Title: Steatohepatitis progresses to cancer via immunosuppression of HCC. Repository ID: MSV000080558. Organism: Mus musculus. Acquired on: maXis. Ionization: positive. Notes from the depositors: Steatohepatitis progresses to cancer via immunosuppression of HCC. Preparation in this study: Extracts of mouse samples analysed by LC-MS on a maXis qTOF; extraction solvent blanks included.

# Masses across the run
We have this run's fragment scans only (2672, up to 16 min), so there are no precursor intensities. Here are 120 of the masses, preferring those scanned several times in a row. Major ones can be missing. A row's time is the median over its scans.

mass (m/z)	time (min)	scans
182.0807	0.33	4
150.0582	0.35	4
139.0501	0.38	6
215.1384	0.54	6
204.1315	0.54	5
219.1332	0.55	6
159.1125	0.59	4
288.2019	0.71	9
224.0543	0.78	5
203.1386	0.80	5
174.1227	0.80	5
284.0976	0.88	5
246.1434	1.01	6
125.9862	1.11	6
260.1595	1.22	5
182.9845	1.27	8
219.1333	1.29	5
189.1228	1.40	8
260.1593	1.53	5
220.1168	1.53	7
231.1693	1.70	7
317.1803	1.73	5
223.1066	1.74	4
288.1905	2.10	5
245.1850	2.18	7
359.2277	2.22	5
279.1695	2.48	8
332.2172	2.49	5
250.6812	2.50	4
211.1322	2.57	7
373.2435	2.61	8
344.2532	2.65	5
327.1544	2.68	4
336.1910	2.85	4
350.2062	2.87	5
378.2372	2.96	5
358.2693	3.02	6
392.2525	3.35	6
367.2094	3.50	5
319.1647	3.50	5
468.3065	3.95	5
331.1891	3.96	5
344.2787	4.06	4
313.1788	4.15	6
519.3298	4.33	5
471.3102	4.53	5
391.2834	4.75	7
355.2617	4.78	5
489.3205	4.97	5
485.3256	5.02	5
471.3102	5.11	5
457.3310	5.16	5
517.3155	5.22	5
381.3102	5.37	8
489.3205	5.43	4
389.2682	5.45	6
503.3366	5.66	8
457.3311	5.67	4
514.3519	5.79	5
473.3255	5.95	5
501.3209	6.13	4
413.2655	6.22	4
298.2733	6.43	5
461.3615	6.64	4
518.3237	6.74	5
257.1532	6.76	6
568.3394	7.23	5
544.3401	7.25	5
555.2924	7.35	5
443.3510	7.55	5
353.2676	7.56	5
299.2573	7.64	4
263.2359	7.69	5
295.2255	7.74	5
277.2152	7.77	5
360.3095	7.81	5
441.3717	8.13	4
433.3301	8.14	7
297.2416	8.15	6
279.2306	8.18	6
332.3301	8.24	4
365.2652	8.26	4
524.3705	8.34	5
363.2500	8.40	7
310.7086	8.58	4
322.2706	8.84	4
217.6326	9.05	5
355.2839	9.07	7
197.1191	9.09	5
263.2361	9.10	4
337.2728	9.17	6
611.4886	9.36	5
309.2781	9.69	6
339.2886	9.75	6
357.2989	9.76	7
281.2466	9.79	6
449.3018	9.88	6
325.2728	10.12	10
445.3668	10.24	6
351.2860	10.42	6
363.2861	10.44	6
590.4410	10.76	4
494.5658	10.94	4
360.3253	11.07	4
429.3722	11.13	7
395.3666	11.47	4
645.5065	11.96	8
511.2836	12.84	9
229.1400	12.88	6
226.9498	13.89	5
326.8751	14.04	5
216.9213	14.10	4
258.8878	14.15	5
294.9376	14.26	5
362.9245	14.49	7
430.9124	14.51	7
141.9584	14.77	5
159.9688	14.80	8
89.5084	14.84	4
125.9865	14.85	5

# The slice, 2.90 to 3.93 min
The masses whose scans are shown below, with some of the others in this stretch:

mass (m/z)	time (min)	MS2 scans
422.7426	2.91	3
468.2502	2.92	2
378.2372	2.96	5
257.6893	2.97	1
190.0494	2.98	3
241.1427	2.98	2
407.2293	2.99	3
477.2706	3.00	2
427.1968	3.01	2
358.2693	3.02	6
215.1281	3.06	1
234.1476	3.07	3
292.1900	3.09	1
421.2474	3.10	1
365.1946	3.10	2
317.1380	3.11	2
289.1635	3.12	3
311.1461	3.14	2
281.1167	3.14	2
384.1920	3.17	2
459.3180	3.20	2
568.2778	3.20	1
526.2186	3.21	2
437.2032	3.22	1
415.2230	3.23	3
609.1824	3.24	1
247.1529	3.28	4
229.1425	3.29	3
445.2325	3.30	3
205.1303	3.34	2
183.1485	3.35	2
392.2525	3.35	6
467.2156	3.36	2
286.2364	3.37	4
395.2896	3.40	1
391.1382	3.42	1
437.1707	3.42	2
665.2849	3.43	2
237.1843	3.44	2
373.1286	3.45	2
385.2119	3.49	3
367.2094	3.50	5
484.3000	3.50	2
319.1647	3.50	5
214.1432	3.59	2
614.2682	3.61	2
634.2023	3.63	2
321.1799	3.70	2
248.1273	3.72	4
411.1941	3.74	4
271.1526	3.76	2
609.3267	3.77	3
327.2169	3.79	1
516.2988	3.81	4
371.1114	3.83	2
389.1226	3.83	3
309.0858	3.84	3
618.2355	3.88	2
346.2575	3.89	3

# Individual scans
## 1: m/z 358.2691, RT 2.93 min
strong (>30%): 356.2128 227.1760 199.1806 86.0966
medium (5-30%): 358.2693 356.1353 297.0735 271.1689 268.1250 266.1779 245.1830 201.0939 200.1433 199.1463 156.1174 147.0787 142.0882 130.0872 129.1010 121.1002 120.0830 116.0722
Tentative composition C18H36N3O4+.

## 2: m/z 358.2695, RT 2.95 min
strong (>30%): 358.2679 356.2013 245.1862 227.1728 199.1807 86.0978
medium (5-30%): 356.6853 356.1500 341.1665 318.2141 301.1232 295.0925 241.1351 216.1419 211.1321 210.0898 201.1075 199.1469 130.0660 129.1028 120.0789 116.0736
Tentative composition C18H36N3O4+.

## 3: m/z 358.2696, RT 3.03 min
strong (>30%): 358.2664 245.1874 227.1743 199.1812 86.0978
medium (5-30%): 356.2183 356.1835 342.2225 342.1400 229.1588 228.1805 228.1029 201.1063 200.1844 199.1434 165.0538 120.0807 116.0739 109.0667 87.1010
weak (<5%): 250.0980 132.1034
Ion formula C18H36N3O4+; adduct and structure open. A better scan would help confirm this.

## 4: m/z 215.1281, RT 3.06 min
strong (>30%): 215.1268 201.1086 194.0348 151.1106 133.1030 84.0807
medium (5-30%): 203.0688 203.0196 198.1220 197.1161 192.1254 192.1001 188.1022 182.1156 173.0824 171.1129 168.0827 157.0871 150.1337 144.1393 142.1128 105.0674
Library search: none. Formula: undetermined. Losses from the precursor: C3H6 to 173.0824. By mass alone: 84.0807 C5H10N+.

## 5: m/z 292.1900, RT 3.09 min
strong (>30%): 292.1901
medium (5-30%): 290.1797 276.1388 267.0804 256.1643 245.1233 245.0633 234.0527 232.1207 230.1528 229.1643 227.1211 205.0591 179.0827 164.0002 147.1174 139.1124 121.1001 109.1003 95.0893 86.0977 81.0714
Tentative composition C17H26NO3+.

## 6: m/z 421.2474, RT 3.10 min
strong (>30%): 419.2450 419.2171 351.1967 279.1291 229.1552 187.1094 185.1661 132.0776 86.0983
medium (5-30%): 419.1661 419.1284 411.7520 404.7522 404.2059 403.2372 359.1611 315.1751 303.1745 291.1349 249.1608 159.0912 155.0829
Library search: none. Formula: undetermined. Losses from the precursor: H2O to 403.2372. By mass alone: 159.0912 C10H11N2+.

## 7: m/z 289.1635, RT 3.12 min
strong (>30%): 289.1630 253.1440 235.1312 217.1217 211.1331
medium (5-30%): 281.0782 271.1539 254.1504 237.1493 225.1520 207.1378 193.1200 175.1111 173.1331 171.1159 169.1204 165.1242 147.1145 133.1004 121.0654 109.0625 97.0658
Likely formula C14H24O6 ([M+H]+, ion C14H25O6+).
Peak formulas, by exact mass:
  m/z 121.0654 C8H9O+
  m/z 133.1004 C10H13+
  m/z 171.1159 C13H15+
  m/z 173.1331 C13H17+
  m/z 175.1111 C12H15O+
  m/z 207.1378 C13H19O2+
  m/z 211.1331 C12H19O3+ (loss of C2H6O3)
  m/z 217.1217 C14H17O2+
  m/z 235.1312 C14H19O3+ (loss of 3 H2O)
  m/z 253.1440 C14H21O4+ (loss of 2 H2O)
  m/z 254.1504 C14H22O4+•
  m/z 271.1539 C14H23O5+ (loss of H2O)
  m/z 289.1630 precursor

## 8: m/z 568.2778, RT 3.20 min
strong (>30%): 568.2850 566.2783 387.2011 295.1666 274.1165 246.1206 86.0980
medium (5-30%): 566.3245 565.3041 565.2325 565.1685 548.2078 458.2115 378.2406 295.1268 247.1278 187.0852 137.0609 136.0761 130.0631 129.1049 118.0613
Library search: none. Formula: undetermined. By mass alone: 136.0761 C8H10NO+.

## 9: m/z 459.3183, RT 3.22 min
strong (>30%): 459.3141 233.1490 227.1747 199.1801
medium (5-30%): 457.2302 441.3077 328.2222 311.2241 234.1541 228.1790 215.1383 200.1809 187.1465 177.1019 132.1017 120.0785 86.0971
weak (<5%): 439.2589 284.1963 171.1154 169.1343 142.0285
Likely formula C22H42N4O6 ([M+H]+, ion C22H43N4O6+). Likely class: Polypeptides.
Peak formulas, by exact mass:
  m/z 86.0971 C5H12N+
  m/z 132.1017 C6H14NO2+
  m/z 171.1154 C13H15+
  m/z 177.1019 C10H13N2O+
  m/z 199.1801 C11H23N2O+
  m/z 215.1383 C10H19N2O3+
  m/z 227.1747 C12H23N2O2+
  m/z 233.1490 C10H21N2O4+
  m/z 284.1963 C14H26N3O3+
  m/z 328.2222 C16H30N3O4+
  m/z 441.3077 C22H41N4O5+ (loss of H2O)
  m/z 459.3141 precursor

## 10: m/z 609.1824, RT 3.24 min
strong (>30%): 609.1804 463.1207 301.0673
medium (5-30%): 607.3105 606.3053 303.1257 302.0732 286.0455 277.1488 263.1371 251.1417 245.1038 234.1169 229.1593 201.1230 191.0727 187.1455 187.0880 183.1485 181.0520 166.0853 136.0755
Ion formula C28H33O15+; adduct and structure open.

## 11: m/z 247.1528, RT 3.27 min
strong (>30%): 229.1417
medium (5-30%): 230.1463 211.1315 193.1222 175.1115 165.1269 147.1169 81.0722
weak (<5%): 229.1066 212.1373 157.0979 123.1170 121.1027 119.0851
Likely formula C12H22O5 ([M+H]+, ion C12H23O5+).
Peak formulas, by exact mass:
  m/z 147.1169 C11H15+
  m/z 165.1269 C11H17O+
  m/z 175.1115 C12H15O+
  m/z 193.1222 C12H17O2+ (loss of 3 H2O)
  m/z 211.1315 C12H19O3+ (loss of 2 H2O)
  m/z 229.1417 C12H21O4+ (loss of H2O)

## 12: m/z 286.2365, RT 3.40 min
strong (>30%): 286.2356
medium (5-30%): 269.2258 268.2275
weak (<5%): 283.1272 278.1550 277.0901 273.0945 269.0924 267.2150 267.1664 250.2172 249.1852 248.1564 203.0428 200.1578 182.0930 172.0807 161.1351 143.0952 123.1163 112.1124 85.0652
Ion formula C16H32NO3+; adduct and structure open.
Peak formulas, by exact mass:
  m/z 85.0652 C5H9O+
  m/z 112.1124 C7H14N+
  m/z 123.1163 C9H15+
  m/z 250.2172 C16H28NO+ (loss of 2 H2O)
  m/z 268.2275 C16H30NO2+ (loss of H2O)
  m/z 286.2356 precursor

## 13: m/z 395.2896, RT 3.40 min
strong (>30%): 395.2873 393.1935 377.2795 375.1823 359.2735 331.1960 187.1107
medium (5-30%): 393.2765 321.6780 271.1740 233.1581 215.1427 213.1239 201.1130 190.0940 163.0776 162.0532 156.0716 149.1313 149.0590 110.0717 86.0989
Tentative composition C22H39N2O4+. A better scan would help confirm this.

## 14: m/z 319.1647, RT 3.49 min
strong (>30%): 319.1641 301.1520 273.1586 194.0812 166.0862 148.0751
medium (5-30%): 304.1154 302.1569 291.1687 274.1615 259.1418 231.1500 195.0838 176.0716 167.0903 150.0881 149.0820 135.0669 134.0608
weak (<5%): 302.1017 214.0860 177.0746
Likely formula C17H22N2O4 ([M+H]+, ion C17H23N2O4+).
Peak formulas, by exact mass:
  m/z 148.0751 C9H10NO+
  m/z 166.0862 C9H12NO2+
  m/z 194.0812 C10H12NO3+
  m/z 214.0860 C13H12NO2+
  m/z 231.1500 C14H19N2O+ (loss of C3H4O3)
  m/z 273.1586 C16H21N2O2+ (loss of CH2O2)
  m/z 291.1687 C16H23N2O3+ (loss of CO)
  m/z 319.1641 precursor

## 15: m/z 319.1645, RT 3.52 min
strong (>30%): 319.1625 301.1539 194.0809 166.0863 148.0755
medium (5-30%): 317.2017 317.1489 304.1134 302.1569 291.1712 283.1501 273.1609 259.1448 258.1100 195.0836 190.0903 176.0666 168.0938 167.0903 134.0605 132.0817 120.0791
Likely formula C17H22N2O4 ([M+H]+, ion C17H23N2O4+).
Peak formulas, by exact mass:
  m/z 134.0605 C8H8NO+
  m/z 148.0755 C9H10NO+
  m/z 166.0863 C9H12NO2+
  m/z 194.0809 C10H12NO3+
  m/z 259.1448 C15H19N2O2+ (loss of C2H4O2)
  m/z 291.1712 C16H23N2O3+ (loss of CO)
  m/z 301.1539 C17H21N2O3+ (loss of H2O)
  m/z 319.1625 precursor

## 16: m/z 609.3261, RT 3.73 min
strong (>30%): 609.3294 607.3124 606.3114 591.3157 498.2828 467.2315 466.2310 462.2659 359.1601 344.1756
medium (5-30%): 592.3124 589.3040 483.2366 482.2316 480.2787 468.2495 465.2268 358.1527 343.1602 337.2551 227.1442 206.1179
Likely formula C33H44N4O7 ([M+H]+, ion C33H45N4O7+). A better scan would help confirm this.
Peak formulas, by exact mass:
  m/z 206.1179 C12H16NO2+
  m/z 343.1602 C14H23N4O6+
  m/z 344.1756 C22H22N3O+
  m/z 358.1527 C22H20N3O2+
  m/z 359.1601 C19H23N2O5+
  m/z 462.2659 C32H34N2O+•
  m/z 465.2268 C28H33O6+
  m/z 466.2310 C26H32N3O5+
  m/z 480.2787 C32H36N2O2+•
  m/z 482.2316 C31H32NO4+
  m/z 483.2366 C28H35O7+
  m/z 498.2828 C29H40NO6+
  m/z 591.3157 C33H43N4O6+ (loss of H2O)
  m/z 609.3294 precursor

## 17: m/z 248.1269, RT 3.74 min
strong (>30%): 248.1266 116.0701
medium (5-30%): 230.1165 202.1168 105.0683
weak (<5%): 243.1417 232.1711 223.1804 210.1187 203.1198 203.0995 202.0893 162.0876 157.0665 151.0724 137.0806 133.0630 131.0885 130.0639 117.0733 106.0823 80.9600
Likely formula C14H17NO3 ([M+H]+, ion C14H18NO3+). Likely class: Carboxylic acids and derivatives. A better scan would help confirm this.
Chance of each structure for C14H17NO3 [M+H]+:
  1-(3-phenylpropanoyl)pyrrolidine-2-carboxylic acid, O=C(O)C1CCCN1C(=O)CCc1ccccc1, p=0.12
  1-[2-(4-methylphenyl)acetyl]pyrrolidine-2-carboxylic acid, Cc1ccc(CC(=O)N2CCCC2C(=O)O)cc1 (in silico), p=0.07
  other, p=0.81
Peak formulas, by exact mass:
  m/z 116.0701 C5H10NO2+
  m/z 230.1165 C14H16NO2+ (loss of H2O)
  m/z 248.1266 precursor

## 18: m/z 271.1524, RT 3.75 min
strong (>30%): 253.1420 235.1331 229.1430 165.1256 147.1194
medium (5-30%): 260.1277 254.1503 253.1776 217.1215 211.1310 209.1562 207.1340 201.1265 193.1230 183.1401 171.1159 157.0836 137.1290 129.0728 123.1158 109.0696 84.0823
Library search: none. Formula: undetermined. Losses from the precursor: H2O to 253.1420, C2H2O to 229.1430, 3 H2O to 217.1215, C2H4O2 to 211.1310. By mass alone: 171.1159 C13H15+, 123.1158 C9H15+.

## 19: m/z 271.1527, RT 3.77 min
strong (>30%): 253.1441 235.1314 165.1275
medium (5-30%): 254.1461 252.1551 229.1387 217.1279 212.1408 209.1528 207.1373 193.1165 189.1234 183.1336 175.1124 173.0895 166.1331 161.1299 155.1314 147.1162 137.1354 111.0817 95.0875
Ion formula C14H23O5+; adduct and structure open.
Peak formulas, by exact mass:
  m/z 147.1162 C11H15+
  m/z 165.1275 C11H17O+
  m/z 207.1373 C13H19O2+ (loss of CH2O2 + H2O)
  m/z 209.1528 C13H21O2+ (loss of CH2O3)
  m/z 235.1314 C14H19O3+ (loss of 2 H2O)
  m/z 253.1441 C14H21O4+ (loss of H2O)

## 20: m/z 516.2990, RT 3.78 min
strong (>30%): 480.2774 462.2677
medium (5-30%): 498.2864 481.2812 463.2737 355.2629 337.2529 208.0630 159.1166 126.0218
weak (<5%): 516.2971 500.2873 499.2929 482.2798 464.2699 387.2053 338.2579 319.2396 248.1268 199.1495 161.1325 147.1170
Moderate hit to taurohyocholic acid, CC(CCC(=O)NCCS(=O)(=O)O)C1CCC2C3C(O)C(O)C4CC(O)CCC4(C)C3CCC12C; C26H45NO7S as [M+H]+. The formula is firmer than the structure.
Peak formulas, by exact mass:
  m/z 126.0218 C2H8NO3S+
  m/z 319.2396 C24H31+
  m/z 337.2529 C24H33O+
  m/z 355.2629 C24H35O2+
  m/z 462.2677 C26H40NO4S+ (loss of 3 H2O)
  m/z 480.2774 C26H42NO5S+ (loss of 2 H2O)
  m/z 498.2864 C26H44NO6S+ (loss of H2O)
  m/z 516.2971 precursor

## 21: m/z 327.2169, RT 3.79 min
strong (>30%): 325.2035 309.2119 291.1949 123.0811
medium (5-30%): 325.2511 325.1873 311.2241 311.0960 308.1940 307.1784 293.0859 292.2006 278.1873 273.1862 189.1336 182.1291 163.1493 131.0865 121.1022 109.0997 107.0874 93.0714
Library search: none. Formula: undetermined. Losses from the precursor: 2 H2O to 291.1949, 3 H2O to 273.1862. By mass alone: 123.0811 C8H11O+.

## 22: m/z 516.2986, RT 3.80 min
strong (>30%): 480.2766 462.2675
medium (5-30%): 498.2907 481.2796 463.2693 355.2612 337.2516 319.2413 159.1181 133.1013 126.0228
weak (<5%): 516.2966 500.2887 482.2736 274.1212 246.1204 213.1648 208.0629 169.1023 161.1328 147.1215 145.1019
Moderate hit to taurohyocholic acid, CC(CCC(=O)NCCS(=O)(=O)O)C1CCC2C3C(O)C(O)C4CC(O)CCC4(C)C3CCC12C; C26H45NO7S as [M+H]+. The formula is firmer than the structure.
Peak formulas, by exact mass:
  m/z 319.2413 C24H31+
  m/z 337.2516 C24H33O+
  m/z 355.2612 C24H35O2+
  m/z 462.2675 C26H40NO4S+ (loss of 3 H2O)
  m/z 480.2766 C26H42NO5S+ (loss of 2 H2O)
  m/z 516.2966 precursor

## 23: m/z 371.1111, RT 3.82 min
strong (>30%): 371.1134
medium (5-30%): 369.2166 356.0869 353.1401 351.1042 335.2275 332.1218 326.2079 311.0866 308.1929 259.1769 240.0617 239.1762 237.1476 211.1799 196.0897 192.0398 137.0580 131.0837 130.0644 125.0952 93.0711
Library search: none. Formula: undetermined. Losses from the precursor: HF to 351.1042. By mass alone: 130.0644 C9H8N+.

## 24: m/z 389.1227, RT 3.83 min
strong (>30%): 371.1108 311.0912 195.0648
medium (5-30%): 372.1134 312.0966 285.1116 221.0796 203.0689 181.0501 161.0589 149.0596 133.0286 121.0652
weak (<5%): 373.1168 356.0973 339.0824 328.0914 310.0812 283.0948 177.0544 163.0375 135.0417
Likely formula C20H20O8 ([M+H]+, ion C20H21O8+).
Peak formulas, by exact mass:
  m/z 121.0652 C8H9O+
  m/z 133.0286 C8H5O2+
  m/z 149.0596 C9H9O2+
  m/z 161.0589 C10H9O2+
  m/z 181.0501 C9H9O4+
  m/z 195.0648 C10H11O4+
  m/z 203.0689 C12H11O3+
  m/z 221.0796 C12H13O4+
  m/z 285.1116 C17H17O4+
  m/z 311.0912 C18H15O5+ (loss of C2H6O3)
  m/z 371.1108 C20H19O7+ (loss of H2O)

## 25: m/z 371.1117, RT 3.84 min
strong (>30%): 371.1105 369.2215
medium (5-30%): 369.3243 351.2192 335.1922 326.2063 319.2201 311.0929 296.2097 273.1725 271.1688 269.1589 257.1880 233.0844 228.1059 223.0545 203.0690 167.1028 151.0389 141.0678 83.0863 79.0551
Tentative composition C20H19O7+.

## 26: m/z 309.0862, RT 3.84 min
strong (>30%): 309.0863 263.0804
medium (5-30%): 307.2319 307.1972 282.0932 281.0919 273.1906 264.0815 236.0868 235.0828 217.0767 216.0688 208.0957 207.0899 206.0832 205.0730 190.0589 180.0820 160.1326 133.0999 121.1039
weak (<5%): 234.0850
Likely formula C17H12N2O4 ([M+H]+, ion C17H13N2O4+). A better scan would help confirm this.
Chance of each structure for C17H12N2O4 [M+H]+:
  Flazin, O=C(O)c1cc2c([nH]c3ccccc32)c(-c2ccc(CO)o2)n1, p=0.34
  other, p=0.66
Peak formulas, by exact mass:
  m/z 206.0832 C14H10N2+•
  m/z 217.0767 C15H9N2+ (loss of C2H4O4)
  m/z 263.0804 C16H11N2O2+ (loss of CH2O2)
  m/z 281.0919 C16H13N2O3+ (loss of CO)
  m/z 309.0863 precursor

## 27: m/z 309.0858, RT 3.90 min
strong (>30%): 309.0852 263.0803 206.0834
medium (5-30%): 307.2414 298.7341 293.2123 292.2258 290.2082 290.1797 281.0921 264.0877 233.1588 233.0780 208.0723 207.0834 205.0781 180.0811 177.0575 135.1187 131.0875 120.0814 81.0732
Likely formula C17H12N2O4 ([M+H]+, ion C17H13N2O4+).
Chance of each structure for C17H12N2O4 [M+H]+:
  Flazin, O=C(O)c1cc2c([nH]c3ccccc32)c(-c2ccc(CO)o2)n1, p=0.47
  other, p=0.53
Peak formulas, by exact mass:
  m/z 177.0575 C13H7N+•
  m/z 180.0811 C13H10N+
  m/z 206.0834 C14H10N2+•
  m/z 263.0803 C16H11N2O2+ (loss of CH2O2)
  m/z 264.0877 C16H12N2O2+•
  m/z 281.0921 C16H13N2O3+ (loss of CO)
  m/z 309.0852 precursor

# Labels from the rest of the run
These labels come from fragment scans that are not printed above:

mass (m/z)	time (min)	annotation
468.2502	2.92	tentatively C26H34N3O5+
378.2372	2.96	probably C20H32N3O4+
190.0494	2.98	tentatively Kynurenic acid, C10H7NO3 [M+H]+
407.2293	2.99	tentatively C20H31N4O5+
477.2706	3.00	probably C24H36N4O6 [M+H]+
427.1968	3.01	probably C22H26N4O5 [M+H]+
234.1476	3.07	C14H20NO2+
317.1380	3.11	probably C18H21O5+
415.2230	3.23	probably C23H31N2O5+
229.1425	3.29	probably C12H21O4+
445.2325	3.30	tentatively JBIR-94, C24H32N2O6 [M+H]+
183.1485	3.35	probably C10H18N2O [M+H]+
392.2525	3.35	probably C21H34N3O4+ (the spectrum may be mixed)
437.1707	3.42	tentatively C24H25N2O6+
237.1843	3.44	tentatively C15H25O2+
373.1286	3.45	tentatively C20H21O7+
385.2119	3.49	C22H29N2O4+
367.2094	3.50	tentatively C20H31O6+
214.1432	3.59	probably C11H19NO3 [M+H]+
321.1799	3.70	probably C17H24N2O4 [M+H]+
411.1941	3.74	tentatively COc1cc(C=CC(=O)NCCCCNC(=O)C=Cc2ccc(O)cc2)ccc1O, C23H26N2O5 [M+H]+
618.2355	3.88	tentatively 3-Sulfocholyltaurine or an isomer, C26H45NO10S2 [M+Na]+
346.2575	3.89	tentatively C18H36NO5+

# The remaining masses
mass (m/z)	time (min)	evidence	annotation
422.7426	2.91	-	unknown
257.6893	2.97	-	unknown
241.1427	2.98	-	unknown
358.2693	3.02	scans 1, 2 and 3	tentatively C18H36N3O4+
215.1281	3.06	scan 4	unknown
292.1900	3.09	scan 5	tentatively C17H26NO3+
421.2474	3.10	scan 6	unknown
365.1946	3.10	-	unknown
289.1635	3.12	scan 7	probably C14H24O6 [M+H]+
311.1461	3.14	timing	probably [M+Na]+ of the molecule that gives 289.1635 (C14H24O6)
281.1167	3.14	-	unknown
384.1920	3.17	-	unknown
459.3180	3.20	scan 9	probably C22H42N4O6 [M+H]+
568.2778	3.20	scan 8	unknown
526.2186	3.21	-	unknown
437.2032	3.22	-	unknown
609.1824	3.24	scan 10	probably C28H33O15+
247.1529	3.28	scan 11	probably C12H22O5 [M+H]+
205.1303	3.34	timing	probably [M+Na]+ of the molecule that gives 183.1485 (C10H18N2O)
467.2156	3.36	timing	probably [M+Na]+ of the molecule that gives 445.2325 (tentatively JBIR-94)
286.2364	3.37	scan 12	C16H32NO3+
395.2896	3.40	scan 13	tentatively C22H39N2O4+
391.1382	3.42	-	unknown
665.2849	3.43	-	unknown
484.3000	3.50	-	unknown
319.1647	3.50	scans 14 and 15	probably C17H22N2O4 [M+H]+
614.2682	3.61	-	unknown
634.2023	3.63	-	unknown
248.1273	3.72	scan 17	probably C14H17NO3 [M+H]+
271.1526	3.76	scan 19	C14H23O5+
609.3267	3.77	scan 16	probably C33H44N4O7 [M+H]+
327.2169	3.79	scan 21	unknown
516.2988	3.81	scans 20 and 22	tentatively taurohyocholic acid or an isomer, C26H45NO7S [M+H]+
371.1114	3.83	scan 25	tentatively C20H19O7+
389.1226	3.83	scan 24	probably C20H20O8 [M+H]+
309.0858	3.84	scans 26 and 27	probably C17H12N2O4 [M+H]+

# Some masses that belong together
- At 3.12 min, 2 masses probably come from one molecule, C14H24O6: 289.1635 [M+H]+ and 311.1461 [M+Na]+.
- At 3.30 min, 2 masses probably come from one molecule, tentatively JBIR-94 (C24H32N2O6): 445.2325 [M+H]+ and 467.2156 [M+Na]+.
- At 3.35 min, 2 masses probably come from one molecule, C10H18N2O: 183.1485 [M+H]+ and 205.1303 [M+Na]+.